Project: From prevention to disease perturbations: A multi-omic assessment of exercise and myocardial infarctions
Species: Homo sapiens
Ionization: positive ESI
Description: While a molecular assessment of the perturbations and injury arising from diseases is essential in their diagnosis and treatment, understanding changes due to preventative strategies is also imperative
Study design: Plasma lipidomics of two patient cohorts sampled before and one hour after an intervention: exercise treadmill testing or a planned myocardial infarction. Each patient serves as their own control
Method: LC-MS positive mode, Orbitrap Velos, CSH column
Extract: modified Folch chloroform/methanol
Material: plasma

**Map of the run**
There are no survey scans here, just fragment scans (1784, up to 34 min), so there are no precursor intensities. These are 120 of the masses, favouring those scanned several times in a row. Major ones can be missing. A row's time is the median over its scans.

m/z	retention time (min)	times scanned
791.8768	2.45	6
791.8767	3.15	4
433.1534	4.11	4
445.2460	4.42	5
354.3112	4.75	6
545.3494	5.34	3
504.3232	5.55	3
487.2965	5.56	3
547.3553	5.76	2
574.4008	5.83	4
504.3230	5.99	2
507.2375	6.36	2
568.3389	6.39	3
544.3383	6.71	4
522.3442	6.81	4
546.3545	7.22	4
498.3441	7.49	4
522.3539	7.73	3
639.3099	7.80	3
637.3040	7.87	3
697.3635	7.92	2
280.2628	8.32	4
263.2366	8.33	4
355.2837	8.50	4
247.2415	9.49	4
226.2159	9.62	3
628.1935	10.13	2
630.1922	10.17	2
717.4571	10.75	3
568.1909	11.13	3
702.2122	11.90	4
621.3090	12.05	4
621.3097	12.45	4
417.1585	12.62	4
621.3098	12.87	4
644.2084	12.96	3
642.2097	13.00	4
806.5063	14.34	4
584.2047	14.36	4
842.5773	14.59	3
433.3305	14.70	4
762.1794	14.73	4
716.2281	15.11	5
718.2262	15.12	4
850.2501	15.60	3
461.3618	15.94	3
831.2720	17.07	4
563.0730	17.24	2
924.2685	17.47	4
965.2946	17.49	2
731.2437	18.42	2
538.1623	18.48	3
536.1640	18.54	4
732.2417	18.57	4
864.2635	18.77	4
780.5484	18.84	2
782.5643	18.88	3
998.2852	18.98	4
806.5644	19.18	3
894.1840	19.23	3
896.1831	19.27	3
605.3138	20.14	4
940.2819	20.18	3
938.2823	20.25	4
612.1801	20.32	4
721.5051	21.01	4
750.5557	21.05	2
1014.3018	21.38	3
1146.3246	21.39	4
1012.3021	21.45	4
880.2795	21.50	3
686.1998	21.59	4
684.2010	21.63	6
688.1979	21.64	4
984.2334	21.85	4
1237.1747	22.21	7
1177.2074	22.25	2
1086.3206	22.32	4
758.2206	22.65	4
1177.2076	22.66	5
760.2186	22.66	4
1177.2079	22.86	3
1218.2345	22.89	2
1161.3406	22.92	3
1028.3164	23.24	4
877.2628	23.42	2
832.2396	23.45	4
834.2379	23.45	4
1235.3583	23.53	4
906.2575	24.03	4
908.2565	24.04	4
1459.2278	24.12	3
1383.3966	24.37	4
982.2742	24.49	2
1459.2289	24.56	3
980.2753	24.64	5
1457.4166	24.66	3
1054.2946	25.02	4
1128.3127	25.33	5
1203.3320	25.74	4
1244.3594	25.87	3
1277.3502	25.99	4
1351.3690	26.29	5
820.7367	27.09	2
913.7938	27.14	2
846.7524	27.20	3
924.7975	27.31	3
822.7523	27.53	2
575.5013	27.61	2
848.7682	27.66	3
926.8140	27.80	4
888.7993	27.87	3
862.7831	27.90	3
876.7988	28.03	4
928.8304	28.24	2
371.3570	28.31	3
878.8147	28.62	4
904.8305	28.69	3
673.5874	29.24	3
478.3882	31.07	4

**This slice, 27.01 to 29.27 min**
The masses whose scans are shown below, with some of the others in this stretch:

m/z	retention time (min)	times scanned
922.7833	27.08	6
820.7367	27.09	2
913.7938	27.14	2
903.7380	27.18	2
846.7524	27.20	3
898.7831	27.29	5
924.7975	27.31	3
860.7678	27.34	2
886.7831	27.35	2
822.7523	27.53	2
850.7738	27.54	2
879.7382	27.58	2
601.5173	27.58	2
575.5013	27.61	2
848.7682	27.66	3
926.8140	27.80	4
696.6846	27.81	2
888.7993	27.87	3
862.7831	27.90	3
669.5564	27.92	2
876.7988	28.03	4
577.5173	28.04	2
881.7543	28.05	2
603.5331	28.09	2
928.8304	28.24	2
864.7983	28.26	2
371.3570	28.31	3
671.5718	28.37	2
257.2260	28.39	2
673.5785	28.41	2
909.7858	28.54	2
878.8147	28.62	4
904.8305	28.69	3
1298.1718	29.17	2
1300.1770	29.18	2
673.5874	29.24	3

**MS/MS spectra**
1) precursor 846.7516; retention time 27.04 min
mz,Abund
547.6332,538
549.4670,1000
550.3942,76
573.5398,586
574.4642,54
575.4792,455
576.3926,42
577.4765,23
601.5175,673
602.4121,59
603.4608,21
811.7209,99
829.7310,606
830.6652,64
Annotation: Composition C53H100NO6+; not identified further. This scan alone may not settle the call. Some main peaks are unassigned, so the spectrum may be mixed.

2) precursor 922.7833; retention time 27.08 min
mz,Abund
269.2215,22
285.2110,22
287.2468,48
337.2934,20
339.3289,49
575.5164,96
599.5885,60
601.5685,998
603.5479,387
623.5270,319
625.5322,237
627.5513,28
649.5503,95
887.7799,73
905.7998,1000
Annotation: Tentative composition C59H104NO6+.
Peak assignments: 575.5164 C41H67O+ | 601.5685 C44H73+ | 603.5479 C43H71O+

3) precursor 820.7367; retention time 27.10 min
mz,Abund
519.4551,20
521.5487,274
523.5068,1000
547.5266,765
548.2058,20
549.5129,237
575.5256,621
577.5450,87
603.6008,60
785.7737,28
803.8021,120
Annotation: Tentative composition C51H98NO6+. This scan alone may not settle the call.
Peak assignments: 523.5068 C34H67O3+ | 575.5256 C34H71O6+

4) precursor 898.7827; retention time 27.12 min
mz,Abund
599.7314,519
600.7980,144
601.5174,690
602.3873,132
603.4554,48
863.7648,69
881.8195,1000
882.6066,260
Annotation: Tentative composition C57H104NO6+. Some main peaks are unassigned, so the spectrum may be mixed.

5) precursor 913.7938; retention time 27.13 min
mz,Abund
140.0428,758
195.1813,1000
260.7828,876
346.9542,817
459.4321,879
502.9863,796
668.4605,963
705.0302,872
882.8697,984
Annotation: Tentative composition C57H105N2O6+. Another ion of the same compound would help confirm this.

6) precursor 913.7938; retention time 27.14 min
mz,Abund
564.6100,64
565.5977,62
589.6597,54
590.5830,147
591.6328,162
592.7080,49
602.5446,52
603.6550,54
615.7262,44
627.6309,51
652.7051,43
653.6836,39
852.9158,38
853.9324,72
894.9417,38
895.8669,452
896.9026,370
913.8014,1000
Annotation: Tentative composition C57H105N2O6+. Another ion of the same compound would help confirm this.

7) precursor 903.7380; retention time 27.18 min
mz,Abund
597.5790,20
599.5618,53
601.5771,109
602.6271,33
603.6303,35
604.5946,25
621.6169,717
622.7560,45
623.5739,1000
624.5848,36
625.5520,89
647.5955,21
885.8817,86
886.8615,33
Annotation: Likely formula C57H100O6 ([M+Na]+, ion C57H100NaO6+). This scan alone may not settle the call.
Peak assignments: 599.5618 C37H75O5+ | 601.5771 C37H77O5+ | 621.6169 C41H81O3+

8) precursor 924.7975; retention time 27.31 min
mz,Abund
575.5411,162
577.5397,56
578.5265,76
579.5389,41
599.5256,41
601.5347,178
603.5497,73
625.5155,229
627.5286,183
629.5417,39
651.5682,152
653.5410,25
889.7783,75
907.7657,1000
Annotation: Composition C59H106NO6+; not identified further.

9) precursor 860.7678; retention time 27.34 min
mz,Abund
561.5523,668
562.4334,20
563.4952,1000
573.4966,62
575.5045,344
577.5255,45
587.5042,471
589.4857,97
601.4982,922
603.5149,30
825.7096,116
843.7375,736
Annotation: [M+NH4]+ of TG 51:3, C54H98O6 (rule-based lipid annotation). Sum composition; the individual chains are not resolved.
Peak assignments: 575.5045 C37H67O4+ | 587.5042 C38H67O4+

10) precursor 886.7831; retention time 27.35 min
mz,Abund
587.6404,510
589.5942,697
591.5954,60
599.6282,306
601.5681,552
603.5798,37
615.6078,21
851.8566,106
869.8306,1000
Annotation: Tentative composition C56H104NO6+.

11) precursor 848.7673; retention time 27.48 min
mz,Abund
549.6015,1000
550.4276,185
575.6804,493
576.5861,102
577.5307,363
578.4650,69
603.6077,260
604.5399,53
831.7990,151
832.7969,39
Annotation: Tentative composition C53H102NO6+.

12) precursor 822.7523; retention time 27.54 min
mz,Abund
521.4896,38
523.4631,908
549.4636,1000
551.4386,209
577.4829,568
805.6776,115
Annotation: Tentative composition C51H100NO6+. Some main peaks are unassigned, so the spectrum may be mixed.

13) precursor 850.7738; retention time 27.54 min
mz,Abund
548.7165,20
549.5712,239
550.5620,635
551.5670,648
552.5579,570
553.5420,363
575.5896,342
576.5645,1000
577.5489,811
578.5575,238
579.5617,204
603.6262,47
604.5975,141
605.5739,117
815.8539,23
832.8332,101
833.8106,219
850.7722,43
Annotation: Tentative composition C53H102NO6+. What was isolated is the M+2 isotope of that ion.

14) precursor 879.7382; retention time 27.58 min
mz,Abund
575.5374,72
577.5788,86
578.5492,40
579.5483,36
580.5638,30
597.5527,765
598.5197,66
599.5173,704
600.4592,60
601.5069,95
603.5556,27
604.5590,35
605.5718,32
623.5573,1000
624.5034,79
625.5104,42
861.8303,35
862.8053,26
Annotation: Composition C55H100NaO6+; not identified further. This scan alone may not settle the call.

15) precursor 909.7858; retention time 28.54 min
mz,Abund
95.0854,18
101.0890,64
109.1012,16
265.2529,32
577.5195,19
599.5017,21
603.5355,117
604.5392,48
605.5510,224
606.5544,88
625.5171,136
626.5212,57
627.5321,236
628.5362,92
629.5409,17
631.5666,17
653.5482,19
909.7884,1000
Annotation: Likely formula C57H106O6 ([M+Na]+, ion C57H106NaO6+).
Peak assignments: 95.0854 C7H11+ | 109.1012 C8H13+ | 265.2529 C18H33O+ | 577.5195 C37H69O4+ | 603.5355 C39H71O4+ | 605.5510 C39H73O4+ | 625.5171 C39H70NaO4+ | 631.5666 C41H75O4+ | 653.5482 C41H74NaO4+ | 909.7884 C57H106NaO6+ precursor

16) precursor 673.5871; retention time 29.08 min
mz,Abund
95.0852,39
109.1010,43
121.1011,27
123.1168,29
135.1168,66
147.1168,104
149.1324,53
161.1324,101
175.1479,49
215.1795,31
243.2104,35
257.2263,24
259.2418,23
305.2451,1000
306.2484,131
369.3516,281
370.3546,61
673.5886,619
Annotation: Likely formula C45H78O2 ([M+Na]+, ion C45H78NaO2+).
Peak assignments: 109.1010 C8H13+ | 135.1168 C10H15+ | 147.1168 C11H15+ | 149.1324 C11H17+ | 161.1324 C12H17+ | 175.1479 C13H19+ | 305.2451 C18H34NaO2+ | 369.3516 C27H45+ | 673.5886 C45H78NaO2+ precursor

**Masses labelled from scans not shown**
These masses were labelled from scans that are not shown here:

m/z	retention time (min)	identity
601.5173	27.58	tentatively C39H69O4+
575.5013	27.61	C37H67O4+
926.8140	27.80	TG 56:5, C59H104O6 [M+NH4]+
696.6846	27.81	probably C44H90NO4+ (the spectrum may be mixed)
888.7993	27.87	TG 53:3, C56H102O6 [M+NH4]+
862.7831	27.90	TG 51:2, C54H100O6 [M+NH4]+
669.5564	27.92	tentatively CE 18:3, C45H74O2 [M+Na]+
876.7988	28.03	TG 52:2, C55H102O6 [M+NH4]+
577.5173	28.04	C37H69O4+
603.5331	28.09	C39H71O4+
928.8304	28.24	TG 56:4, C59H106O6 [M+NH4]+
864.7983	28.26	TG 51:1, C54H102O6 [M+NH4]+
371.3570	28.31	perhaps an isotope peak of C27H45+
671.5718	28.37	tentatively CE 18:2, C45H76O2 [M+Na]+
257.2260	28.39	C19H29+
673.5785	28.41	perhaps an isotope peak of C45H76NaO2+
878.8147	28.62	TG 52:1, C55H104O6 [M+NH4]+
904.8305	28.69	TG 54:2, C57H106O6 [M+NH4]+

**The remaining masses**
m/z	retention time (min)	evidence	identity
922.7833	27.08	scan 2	tentatively C59H104NO6+
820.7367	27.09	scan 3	tentatively C51H98NO6+
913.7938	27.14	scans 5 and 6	tentatively C57H105N2O6+
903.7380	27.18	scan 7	probably C57H100O6 [M+Na]+
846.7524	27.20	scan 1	probably C53H100NO6+ (the spectrum may be mixed)
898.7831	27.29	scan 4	tentatively C57H104NO6+ (the spectrum may be mixed)
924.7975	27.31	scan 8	probably C59H106NO6+
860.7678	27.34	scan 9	TG 51:3, C54H98O6 [M+NH4]+
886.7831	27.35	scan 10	tentatively C56H104NO6+
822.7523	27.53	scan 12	tentatively C51H100NO6+ (the spectrum may be mixed)
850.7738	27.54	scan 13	perhaps an isotope peak of C53H102NO6+
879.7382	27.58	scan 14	probably C55H100NaO6+
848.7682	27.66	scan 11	tentatively C53H102NO6+
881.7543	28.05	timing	probably [M+Na]+ of the molecule that gives 876.7988 (TG 52:2)
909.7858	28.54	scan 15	probably C57H106O6 [M+Na]+
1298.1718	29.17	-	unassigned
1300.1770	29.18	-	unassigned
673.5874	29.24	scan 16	probably C45H78O2 [M+Na]+

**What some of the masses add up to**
- At 28.03 min, 2 masses probably come from one molecule, TG 52:2 (C55H102O6): 876.7988 [M+NH4]+ and 881.7543 [M+Na]+.